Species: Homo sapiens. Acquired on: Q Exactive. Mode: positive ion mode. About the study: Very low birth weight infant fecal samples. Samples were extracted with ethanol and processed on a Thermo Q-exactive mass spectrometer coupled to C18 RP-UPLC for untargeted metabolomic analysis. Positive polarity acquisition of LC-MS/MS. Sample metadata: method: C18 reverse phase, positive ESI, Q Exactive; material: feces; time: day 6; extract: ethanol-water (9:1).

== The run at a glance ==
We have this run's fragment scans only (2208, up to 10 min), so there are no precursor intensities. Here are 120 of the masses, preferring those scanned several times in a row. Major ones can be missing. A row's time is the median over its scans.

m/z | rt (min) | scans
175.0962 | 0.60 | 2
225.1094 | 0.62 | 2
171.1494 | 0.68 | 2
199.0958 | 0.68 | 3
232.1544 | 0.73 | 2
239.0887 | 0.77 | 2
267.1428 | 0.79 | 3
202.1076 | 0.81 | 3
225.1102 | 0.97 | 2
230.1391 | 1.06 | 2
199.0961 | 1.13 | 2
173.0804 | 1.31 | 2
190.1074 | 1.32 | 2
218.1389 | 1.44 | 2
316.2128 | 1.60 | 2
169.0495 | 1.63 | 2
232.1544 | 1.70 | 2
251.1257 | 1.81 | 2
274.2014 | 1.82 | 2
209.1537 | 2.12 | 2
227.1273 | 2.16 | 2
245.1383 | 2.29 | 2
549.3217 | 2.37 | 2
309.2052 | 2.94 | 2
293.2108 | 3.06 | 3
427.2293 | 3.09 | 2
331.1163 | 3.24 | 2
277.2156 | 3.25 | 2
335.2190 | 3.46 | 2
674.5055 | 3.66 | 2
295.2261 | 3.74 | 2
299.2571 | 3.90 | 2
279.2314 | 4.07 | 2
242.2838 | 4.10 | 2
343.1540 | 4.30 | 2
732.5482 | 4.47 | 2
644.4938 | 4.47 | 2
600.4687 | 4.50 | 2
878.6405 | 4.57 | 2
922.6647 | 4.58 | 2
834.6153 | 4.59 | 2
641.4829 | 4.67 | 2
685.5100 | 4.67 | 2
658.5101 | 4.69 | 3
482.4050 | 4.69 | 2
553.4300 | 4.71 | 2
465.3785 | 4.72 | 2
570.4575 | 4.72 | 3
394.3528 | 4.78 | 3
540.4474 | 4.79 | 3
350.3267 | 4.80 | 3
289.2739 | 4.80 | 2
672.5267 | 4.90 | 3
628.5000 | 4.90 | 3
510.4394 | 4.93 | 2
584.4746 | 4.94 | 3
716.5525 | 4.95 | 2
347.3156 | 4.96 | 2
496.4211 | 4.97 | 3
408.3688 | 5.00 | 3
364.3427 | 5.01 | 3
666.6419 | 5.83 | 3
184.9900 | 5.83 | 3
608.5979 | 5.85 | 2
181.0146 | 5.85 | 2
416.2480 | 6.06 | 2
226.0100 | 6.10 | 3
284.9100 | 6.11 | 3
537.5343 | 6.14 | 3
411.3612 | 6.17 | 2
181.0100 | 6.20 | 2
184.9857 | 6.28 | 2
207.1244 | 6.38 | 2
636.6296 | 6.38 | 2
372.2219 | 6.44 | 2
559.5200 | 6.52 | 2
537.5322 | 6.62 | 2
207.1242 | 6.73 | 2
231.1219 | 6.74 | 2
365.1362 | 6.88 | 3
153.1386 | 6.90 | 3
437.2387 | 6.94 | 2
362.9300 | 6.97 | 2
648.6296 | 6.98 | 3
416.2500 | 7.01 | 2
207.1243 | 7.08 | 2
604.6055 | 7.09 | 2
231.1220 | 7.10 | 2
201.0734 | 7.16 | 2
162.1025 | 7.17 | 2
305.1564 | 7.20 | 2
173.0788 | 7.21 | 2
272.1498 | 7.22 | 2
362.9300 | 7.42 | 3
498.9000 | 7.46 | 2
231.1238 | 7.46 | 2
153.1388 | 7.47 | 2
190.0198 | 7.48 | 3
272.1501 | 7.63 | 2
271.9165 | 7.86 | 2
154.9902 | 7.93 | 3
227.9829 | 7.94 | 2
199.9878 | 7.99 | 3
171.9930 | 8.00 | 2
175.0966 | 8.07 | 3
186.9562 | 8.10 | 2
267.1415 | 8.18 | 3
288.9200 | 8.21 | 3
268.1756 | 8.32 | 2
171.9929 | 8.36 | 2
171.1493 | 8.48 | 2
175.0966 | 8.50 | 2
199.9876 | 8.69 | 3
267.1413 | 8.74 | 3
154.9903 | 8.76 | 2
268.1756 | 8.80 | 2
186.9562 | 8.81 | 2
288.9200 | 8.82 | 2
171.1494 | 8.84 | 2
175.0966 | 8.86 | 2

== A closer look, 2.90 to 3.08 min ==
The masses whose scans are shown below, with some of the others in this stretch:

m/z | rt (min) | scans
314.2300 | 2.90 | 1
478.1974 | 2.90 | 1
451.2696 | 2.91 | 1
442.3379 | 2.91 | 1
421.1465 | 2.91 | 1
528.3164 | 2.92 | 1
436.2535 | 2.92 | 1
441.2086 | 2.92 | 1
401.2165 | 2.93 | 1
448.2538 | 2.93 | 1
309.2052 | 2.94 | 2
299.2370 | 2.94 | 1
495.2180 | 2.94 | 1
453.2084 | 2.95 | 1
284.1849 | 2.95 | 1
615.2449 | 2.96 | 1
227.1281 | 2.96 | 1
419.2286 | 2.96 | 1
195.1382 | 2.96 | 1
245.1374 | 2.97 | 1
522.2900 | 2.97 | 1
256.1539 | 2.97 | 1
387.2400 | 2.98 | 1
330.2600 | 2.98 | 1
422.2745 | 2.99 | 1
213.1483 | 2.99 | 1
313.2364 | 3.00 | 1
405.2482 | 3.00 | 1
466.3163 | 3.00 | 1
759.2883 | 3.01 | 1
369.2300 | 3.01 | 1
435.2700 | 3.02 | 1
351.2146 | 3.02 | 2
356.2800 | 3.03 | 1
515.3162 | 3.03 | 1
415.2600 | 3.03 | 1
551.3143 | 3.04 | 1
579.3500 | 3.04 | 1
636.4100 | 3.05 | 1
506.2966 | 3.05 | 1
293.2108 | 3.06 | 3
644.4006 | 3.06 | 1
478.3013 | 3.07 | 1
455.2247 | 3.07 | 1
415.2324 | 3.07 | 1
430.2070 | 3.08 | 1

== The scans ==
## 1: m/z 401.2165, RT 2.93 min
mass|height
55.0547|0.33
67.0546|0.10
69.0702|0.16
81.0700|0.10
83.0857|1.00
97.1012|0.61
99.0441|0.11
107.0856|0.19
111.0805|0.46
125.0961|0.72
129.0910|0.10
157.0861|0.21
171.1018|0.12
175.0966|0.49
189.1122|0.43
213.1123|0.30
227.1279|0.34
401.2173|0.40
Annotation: Best ion formula, uncertain: C20H33O8+.
Peak formulas, by exact mass:
  401.2173 C20H33O8+ (precursor)
  227.1279 C12H19O4+
  213.1123 C11H17O4+
  189.1122 C9H17O4+
  175.0966 C8H15O4+
  171.1018 C9H15O3+
  157.0861 C8H13O3+
  129.0910 C7H13O2+
  125.0961 C8H13O+
  111.0805 C7H11O+
  107.0856 C8H11+
  99.0441 C5H7O2+
  97.1012 C7H13+
  83.0857 C6H11+
  81.0700 C6H9+
  69.0702 C5H9+
  67.0546 C5H7+
  55.0547 C4H7+

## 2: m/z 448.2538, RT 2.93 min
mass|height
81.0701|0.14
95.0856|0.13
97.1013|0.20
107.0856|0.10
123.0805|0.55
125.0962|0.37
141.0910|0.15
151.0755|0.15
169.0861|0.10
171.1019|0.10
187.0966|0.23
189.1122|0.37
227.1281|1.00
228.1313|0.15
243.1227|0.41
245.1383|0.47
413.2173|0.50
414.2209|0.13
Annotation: Best ion formula, uncertain: C21H38NO9+.
Peak formulas, by exact mass:
  413.2173 C21H33O8+
  245.1383 C12H21O5+
  243.1227 C12H19O5+
  227.1281 C12H19O4+
  189.1122 C9H17O4+
  187.0966 C9H15O4+
  171.1019 C9H15O3+
  169.0861 C9H13O3+
  151.0755 C9H11O2+
  141.0910 C8H13O2+
  125.0962 C8H13O+
  123.0805 C8H11O+
  107.0856 C8H11+
  97.1013 C7H13+
  95.0856 C7H11+
  81.0701 C6H9+

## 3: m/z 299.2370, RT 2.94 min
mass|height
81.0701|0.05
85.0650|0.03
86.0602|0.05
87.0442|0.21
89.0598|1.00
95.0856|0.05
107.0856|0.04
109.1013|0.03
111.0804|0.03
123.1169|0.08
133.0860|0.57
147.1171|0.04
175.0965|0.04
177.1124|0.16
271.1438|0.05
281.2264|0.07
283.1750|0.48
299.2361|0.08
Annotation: The ion is C21H31O+. A better scan would help confirm this. Some main peaks are unassigned, so the spectrum may be mixed.

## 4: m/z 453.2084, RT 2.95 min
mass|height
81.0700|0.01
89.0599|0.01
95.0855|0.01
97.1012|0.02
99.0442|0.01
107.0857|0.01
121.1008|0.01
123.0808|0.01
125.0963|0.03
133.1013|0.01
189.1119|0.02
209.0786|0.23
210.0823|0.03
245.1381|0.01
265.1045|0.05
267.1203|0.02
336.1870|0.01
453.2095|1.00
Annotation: Likely formula C21H34O9 ([M+Na]+, ion C21H34NaO9+).
Peak formulas, by exact mass:
  453.2095 C21H34NaO9+ (precursor)
  267.1203 C12H20NaO5+
  265.1045 C12H18NaO5+
  245.1381 C12H21O5+
  209.0786 C9H14NaO4+
  189.1119 C9H17O4+
  125.0963 C8H13O+
  123.0808 C8H11O+
  121.1008 C9H13+
  107.0857 C8H11+
  99.0442 C5H7O2+
  97.1012 C7H13+
  95.0855 C7H11+
  89.0599 C4H9O2+
  81.0700 C6H9+

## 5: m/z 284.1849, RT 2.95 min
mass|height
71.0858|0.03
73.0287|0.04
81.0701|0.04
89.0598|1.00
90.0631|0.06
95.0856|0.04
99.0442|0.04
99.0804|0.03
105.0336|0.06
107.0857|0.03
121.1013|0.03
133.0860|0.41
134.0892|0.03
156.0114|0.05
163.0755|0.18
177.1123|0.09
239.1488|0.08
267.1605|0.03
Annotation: Likely formula C15H22O4 ([M+NH4]+, ion C15H26NO4+). A better scan would help confirm this.
Peak formulas, by exact mass:
  105.0336 C7H5O+
  95.0856 C7H11+
  73.0287 C3H5O2+

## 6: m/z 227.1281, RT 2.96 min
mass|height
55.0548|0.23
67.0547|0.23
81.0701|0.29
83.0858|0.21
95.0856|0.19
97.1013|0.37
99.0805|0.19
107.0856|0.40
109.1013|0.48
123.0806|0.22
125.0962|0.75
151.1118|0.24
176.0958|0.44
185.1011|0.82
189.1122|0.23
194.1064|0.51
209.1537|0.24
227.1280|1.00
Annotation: The ion is C12H19O4+. A better scan would help confirm this.
Peak formulas, by exact mass:
  227.1280 C12H19O4+ (precursor)
  189.1122 C9H17O4+
  151.1118 C10H15O+
  125.0962 C8H13O+
  123.0806 C8H11O+
  109.1013 C8H13+
  107.0856 C8H11+
  99.0805 C6H11O+
  97.1013 C7H13+
  95.0856 C7H11+
  83.0858 C6H11+
  81.0701 C6H9+
  67.0547 C5H7+
  55.0548 C4H7+

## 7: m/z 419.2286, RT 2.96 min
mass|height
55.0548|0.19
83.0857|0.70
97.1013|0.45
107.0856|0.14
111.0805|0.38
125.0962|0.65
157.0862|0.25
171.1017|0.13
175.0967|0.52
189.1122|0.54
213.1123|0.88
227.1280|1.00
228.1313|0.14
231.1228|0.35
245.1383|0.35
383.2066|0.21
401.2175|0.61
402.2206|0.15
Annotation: Best ion formula, uncertain: C20H35O9+.
Peak formulas, by exact mass:
  401.2175 C20H33O8+
  383.2066 C20H31O7+
  245.1383 C12H21O5+
  231.1228 C11H19O5+
  227.1280 C12H19O4+
  213.1123 C11H17O4+
  189.1122 C9H17O4+
  175.0967 C8H15O4+
  171.1017 C9H15O3+
  157.0862 C8H13O3+
  125.0962 C8H13O+
  111.0805 C7H11O+
  107.0856 C8H11+
  97.1013 C7H13+
  83.0857 C6H11+
  55.0548 C4H7+

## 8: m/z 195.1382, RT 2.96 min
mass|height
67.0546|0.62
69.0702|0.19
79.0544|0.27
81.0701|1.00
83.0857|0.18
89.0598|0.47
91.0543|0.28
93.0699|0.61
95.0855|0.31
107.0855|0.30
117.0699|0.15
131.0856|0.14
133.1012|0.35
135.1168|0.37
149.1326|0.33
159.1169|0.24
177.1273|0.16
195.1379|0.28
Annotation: The ion is C12H19O2+.
Peak formulas, by exact mass:
  195.1379 C12H19O2+ (precursor)
  177.1273 C12H17O+
  159.1169 C12H15+
  149.1326 C11H17+
  135.1168 C10H15+
  131.0856 C10H11+
  117.0699 C9H9+
  107.0855 C8H11+
  95.0855 C7H11+
  93.0699 C7H9+
  91.0543 C7H7+
  83.0857 C6H11+
  81.0701 C6H9+
  79.0544 C6H7+
  69.0702 C5H9+
  67.0546 C5H7+

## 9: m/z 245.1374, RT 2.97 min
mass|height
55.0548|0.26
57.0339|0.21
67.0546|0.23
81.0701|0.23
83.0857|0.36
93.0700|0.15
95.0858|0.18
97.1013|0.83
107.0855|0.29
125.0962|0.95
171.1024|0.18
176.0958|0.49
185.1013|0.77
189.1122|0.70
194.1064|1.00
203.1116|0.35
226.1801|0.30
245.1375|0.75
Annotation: Best ion formula, uncertain: C12H21O5+.
Peak formulas, by exact mass:
  245.1375 C12H21O5+ (precursor)
  189.1122 C9H17O4+
  171.1024 C9H15O3+
  125.0962 C8H13O+
  107.0855 C8H11+
  97.1013 C7H13+
  95.0858 C7H11+
  93.0700 C7H9+
  83.0857 C6H11+
  81.0701 C6H9+
  67.0546 C5H7+
  57.0339 C3H5O+
  55.0548 C4H7+

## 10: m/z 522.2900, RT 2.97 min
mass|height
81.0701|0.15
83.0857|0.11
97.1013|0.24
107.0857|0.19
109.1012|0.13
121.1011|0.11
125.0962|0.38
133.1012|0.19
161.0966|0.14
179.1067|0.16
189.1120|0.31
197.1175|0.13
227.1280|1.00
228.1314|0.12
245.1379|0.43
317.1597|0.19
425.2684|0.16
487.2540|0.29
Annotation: Best ion formula, uncertain: C24H44NO11+.
Peak formulas, by exact mass:
  487.2540 C24H39O10+
  317.1597 C15H25O7+
  245.1379 C12H21O5+
  227.1280 C12H19O4+
  197.1175 C11H17O3+
  189.1120 C9H17O4+
  179.1067 C11H15O2+
  161.0966 C11H13O+
  125.0962 C8H13O+
  121.1011 C9H13+
  109.1012 C8H13+
  107.0857 C8H11+
  97.1013 C7H13+
  83.0857 C6H11+
  81.0701 C6H9+

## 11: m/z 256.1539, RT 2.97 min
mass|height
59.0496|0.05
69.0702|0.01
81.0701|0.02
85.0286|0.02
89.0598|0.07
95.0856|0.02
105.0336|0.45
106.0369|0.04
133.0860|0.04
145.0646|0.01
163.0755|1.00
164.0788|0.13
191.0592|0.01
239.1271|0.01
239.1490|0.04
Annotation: Likely formula C13H18O4 ([M+NH4]+, ion C13H22NO4+). Class: Benzene and substituted derivatives.
Peak formulas, by exact mass:
  163.0755 C10H11O2+
  105.0336 C7H5O+
  89.0598 C4H9O2+
  59.0496 C3H7O+
Structure candidates for C13H18O4 [M+NH4]+, most likely first:
  1-(2-hydroxypropoxy)propan-2-yl benzoate, CC(O)COCC(C)OC(=O)c1ccccc1 0.13
  1-(1-hydroxypropan-2-yloxy)propan-2-yl benzoate, CC(CO)OCC(C)OC(=O)c1ccccc1 0.10
  2-(2-hydroxypropoxy)propyl benzoate, CC(O)COC(C)COC(=O)c1ccccc1 0.04
  2-(1-hydroxypropan-2-yloxy)propyl benzoate, CC(CO)OC(C)COC(=O)c1ccccc1 0.03
  not listed 0.70

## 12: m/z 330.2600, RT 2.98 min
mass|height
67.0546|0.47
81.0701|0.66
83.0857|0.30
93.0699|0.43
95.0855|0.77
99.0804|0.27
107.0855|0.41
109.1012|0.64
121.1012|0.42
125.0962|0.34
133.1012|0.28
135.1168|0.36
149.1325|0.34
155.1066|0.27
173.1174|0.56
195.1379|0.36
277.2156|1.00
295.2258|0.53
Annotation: Small ions: 121.1012 C9H13+, 109.1012 C8H13+, 107.0855 C8H11+, 95.0855 C7H11+, 93.0699 C7H9+, 83.0857 C6H11+, 81.0701 C6H9+, 67.0546 C5H7+. Formula: undetermined. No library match.

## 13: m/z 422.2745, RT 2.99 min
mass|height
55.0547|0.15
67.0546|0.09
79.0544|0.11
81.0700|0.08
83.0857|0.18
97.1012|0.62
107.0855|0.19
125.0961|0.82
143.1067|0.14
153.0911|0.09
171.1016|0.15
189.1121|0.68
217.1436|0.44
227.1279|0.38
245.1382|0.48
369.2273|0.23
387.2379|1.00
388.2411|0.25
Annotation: Best ion formula, uncertain: C20H40NO8+.
Peak formulas, by exact mass:
  387.2379 C20H35O7+
  369.2273 C20H33O6+
  245.1382 C12H21O5+
  227.1279 C12H19O4+
  217.1436 C11H21O4+
  189.1121 C9H17O4+
  171.1016 C9H15O3+
  153.0911 C9H13O2+
  143.1067 C8H15O2+
  125.0961 C8H13O+
  107.0855 C8H11+
  97.1012 C7H13+
  83.0857 C6H11+
  81.0700 C6H9+
  79.0544 C6H7+
  67.0546 C5H7+
  55.0547 C4H7+

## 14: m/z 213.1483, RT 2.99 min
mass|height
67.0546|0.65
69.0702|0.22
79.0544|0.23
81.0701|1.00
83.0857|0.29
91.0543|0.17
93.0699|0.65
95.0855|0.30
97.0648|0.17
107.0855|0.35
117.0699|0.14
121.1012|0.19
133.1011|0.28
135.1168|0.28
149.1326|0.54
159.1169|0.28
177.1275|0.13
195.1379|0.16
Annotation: The ion is C12H21O3+.
Peak formulas, by exact mass:
  195.1379 C12H19O2+
  177.1275 C12H17O+
  159.1169 C12H15+
  149.1326 C11H17+
  135.1168 C10H15+
  121.1012 C9H13+
  117.0699 C9H9+
  107.0855 C8H11+
  97.0648 C6H9O+
  95.0855 C7H11+
  93.0699 C7H9+
  91.0543 C7H7+
  83.0857 C6H11+
  81.0701 C6H9+
  79.0544 C6H7+
  69.0702 C5H9+
  67.0546 C5H7+

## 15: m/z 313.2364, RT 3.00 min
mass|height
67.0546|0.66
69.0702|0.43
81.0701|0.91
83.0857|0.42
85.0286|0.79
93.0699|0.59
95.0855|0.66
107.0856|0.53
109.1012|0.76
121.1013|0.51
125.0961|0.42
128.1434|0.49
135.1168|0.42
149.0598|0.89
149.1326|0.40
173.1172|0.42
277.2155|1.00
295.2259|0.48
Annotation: The ion is C18H33O4+.
Peak formulas, by exact mass:
  295.2259 C18H31O3+
  277.2155 C18H29O2+
  173.1172 C9H17O3+
  149.1326 C11H17+
  149.0598 C9H9O2+
  135.1168 C10H15+
  125.0961 C8H13O+
  121.1013 C9H13+
  109.1012 C8H13+
  107.0856 C8H11+
  95.0855 C7H11+
  93.0699 C7H9+
  85.0286 C4H5O2+
  83.0857 C6H11+
  81.0701 C6H9+
  69.0702 C5H9+
  67.0546 C5H7+

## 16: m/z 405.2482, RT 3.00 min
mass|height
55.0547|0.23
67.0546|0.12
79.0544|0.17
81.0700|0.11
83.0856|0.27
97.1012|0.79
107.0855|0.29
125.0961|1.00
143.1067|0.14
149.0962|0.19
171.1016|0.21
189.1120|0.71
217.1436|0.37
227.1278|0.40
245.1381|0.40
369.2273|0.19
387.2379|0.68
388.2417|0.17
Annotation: Best ion formula, uncertain: C20H37O8+.
Peak formulas, by exact mass:
  387.2379 C20H35O7+
  369.2273 C20H33O6+
  245.1381 C12H21O5+
  227.1278 C12H19O4+
  217.1436 C11H21O4+
  189.1120 C9H17O4+
  171.1016 C9H15O3+
  149.0962 C10H13O+
  143.1067 C8H15O2+
  125.0961 C8H13O+
  107.0855 C8H11+
  97.1012 C7H13+
  83.0856 C6H11+
  81.0700 C6H9+
  79.0544 C6H7+
  67.0546 C5H7+
  55.0547 C4H7+

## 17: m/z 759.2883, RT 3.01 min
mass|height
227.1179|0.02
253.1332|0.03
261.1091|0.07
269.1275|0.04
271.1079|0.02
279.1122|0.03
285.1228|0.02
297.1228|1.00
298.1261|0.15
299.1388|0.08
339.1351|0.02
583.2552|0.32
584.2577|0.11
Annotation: Likely formula C39H42N4O12 ([M+H]+, ion C39H43N4O12+). Class: Tetrapyrroles and derivatives.
Peak formulas, by exact mass:
  583.2552 C33H35N4O6+
  299.1388 C17H19N2O3+
  297.1228 C17H17N2O3+
  261.1091 C10H17N2O6+

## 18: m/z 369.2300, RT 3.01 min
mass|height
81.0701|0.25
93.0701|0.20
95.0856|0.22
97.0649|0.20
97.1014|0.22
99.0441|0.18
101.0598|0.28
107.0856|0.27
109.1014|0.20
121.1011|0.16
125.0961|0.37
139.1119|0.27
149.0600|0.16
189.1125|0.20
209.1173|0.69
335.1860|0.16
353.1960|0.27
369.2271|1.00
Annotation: The ion is C20H33O6+. This ion alone may not settle the call.
Peak formulas, by exact mass:
  369.2271 C20H33O6+ (precursor)
  353.1960 C19H29O6+
  335.1860 C19H27O5+
  209.1173 C12H17O3+
  189.1125 C9H17O4+
  149.0600 C9H9O2+
  139.1119 C9H15O+
  125.0961 C8H13O+
  121.1011 C9H13+
  109.1014 C8H13+
  107.0856 C8H11+
  101.0598 C5H9O2+
  99.0441 C5H7O2+
  97.1014 C7H13+
  97.0649 C6H9O+
  95.0856 C7H11+
  93.0701 C7H9+
  81.0701 C6H9+

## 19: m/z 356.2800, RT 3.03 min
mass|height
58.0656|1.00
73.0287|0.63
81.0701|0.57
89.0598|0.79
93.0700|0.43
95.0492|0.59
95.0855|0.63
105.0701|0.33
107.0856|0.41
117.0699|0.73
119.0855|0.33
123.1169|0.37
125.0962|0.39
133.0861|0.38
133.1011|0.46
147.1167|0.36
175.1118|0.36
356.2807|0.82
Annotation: Likely formula C20H37NO4 ([M+H]+, ion C20H38NO4+).
Peak formulas, by exact mass:
  356.2807 C20H38NO4+ (precursor)
  175.1118 C12H15O+
  147.1167 C11H15+
  125.0962 C8H13O+
  123.1169 C9H15+
  119.0855 C9H11+
  117.0699 C9H9+
  107.0856 C8H11+
  105.0701 C8H9+
  95.0855 C7H11+
  95.0492 C6H7O+
  93.0700 C7H9+
  81.0701 C6H9+
  73.0287 C3H5O2+
  58.0656 C3H8N+

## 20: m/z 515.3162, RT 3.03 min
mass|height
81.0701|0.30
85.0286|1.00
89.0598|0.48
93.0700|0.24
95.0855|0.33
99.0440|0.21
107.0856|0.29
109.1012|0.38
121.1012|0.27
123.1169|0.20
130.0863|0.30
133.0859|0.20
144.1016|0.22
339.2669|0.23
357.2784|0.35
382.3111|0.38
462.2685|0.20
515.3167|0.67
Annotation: Small ions: 123.1169 C9H15+, 121.1012 C9H13+, 109.1012 C8H13+, 107.0856 C8H11+, 95.0855 C7H11+, 93.0700 C7H9+, 89.0598 C4H9O2+, 85.0286 C4H5O2+, 81.0701 C6H9+. Commonly read as 89.0598 (polyethylene glycol unit), though other structures fit. Formula: undetermined. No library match.

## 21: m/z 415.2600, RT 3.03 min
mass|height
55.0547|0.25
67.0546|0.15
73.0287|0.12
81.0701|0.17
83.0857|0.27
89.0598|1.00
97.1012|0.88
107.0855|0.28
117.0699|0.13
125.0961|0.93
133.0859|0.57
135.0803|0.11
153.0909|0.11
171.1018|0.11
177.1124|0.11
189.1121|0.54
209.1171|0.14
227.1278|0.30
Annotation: Small ions: 117.0699 C9H9+, 107.0855 C8H11+, 97.1012 C7H13+, 89.0598 C4H9O2+, 83.0857 C6H11+, 81.0701 C6H9+, 73.0287 C3H5O2+, 67.0546 C5H7+, 55.0547 C4H7+. Commonly read as 89.0598 (polyethylene glycol unit), though other structures fit. Tentative formulas, best first: C22H40O5P+ 0.41. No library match.

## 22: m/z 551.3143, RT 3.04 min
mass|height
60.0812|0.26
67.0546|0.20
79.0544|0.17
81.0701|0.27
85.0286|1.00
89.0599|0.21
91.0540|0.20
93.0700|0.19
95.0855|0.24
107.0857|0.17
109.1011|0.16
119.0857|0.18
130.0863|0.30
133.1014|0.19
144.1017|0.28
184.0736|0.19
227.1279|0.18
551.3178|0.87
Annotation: Small ions: 119.0857 C9H11+, 109.1011 C8H13+, 107.0857 C8H11+, 95.0855 C7H11+, 93.0700 C7H9+, 91.0540 C7H7+, 89.0599 C4H9O2+, 85.0286 C4H5O2+, 81.0701 C6H9+, 79.0544 C6H7+, 67.0546 C5H7+, 60.0812 C3H10N+. Commonly read as 91.0540 (benzyl or tropylium), 89.0599 (polyethylene glycol unit), 85.0286 (the acylcarnitine marker), though other structures fit. Formula: undetermined. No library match.

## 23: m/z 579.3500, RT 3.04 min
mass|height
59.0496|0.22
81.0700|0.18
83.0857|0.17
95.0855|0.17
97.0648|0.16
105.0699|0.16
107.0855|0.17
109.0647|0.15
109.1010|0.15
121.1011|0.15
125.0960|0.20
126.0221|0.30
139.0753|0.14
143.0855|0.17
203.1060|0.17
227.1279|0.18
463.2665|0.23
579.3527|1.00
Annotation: Small ions: 143.0855 C11H11+, 121.1011 C9H13+, 109.1010 C8H13+, 107.0855 C8H11+, 105.0699 C8H9+, 95.0855 C7H11+, 83.0857 C6H11+, 81.0700 C6H9+, 59.0496 C3H7O+. Formula: undetermined. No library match.

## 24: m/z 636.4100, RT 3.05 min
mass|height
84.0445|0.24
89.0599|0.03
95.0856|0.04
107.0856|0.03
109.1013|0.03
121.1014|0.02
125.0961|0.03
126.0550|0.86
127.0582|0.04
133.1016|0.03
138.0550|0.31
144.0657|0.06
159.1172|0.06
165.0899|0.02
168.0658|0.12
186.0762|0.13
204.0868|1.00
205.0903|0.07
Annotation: Small ions: 159.1172 C12H15+, 144.0657 C6H10NO3+, 84.0445 C4H6NO+. Commonly read as 84.0445 (glutamate or glutamine fragment), though other structures fit. Tentative formulas, best first: C35H58NO9+ 0.39. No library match.

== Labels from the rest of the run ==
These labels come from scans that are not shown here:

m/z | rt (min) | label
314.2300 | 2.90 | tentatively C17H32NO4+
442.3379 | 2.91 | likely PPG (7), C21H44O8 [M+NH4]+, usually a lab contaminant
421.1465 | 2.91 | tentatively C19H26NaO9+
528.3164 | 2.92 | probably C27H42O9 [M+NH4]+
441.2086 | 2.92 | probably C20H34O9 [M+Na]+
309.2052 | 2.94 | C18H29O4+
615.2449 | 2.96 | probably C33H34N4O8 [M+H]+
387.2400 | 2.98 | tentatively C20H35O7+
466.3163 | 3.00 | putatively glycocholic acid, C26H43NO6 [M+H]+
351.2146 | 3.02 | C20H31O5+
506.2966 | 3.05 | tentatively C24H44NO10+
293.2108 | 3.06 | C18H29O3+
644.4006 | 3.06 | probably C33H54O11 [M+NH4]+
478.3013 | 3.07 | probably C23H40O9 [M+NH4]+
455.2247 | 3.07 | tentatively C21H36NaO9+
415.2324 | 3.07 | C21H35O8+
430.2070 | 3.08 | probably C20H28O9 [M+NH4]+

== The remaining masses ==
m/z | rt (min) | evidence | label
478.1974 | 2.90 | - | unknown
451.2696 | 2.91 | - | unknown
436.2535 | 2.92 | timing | probably [M+NH4]+ of the molecule that gives 441.2086 (C20H34O9)
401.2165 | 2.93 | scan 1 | tentatively C20H33O8+
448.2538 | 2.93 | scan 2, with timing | probably [M+NH4]+ of the molecule that gives 453.2084 (C21H34O9)
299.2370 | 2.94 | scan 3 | probably C21H31O+ (the spectrum may be mixed)
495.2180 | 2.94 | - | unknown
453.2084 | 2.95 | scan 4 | probably C21H34O9 [M+Na]+
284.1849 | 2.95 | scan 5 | probably C15H22O4 [M+NH4]+
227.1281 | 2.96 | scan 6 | probably C12H19O4+
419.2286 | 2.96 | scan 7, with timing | probably [M+H]+ of the molecule that gives 441.2086 (C20H34O9)
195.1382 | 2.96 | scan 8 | C12H19O2+
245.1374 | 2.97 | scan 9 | tentatively C12H21O5+
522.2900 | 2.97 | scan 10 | tentatively C24H44NO11+
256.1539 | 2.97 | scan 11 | probably C13H18O4 [M+NH4]+
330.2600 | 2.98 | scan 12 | unknown
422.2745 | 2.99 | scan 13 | tentatively C20H40NO8+
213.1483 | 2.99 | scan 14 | C12H21O3+
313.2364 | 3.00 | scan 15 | C18H33O4+
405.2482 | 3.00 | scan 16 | tentatively C20H37O8+
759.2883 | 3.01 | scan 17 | probably C39H42N4O12 [M+H]+
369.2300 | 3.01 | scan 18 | probably C20H33O6+
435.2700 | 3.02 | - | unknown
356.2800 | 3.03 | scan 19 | probably C20H37NO4 [M+H]+
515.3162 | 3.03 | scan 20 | unknown
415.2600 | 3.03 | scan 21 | unknown
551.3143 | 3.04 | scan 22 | unknown
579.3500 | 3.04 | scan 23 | unknown
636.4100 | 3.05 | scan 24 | unknown

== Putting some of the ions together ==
- At 2.92 min, 3 masses probably come from one molecule, C20H34O9: 441.2086 [M+Na]+, 419.2286 [M+H]+ and 436.2535 [M+NH4]+.
- At 2.95 min, 2 masses probably come from one molecule, C21H34O9: 453.2084 [M+Na]+ and 448.2538 [M+NH4]+.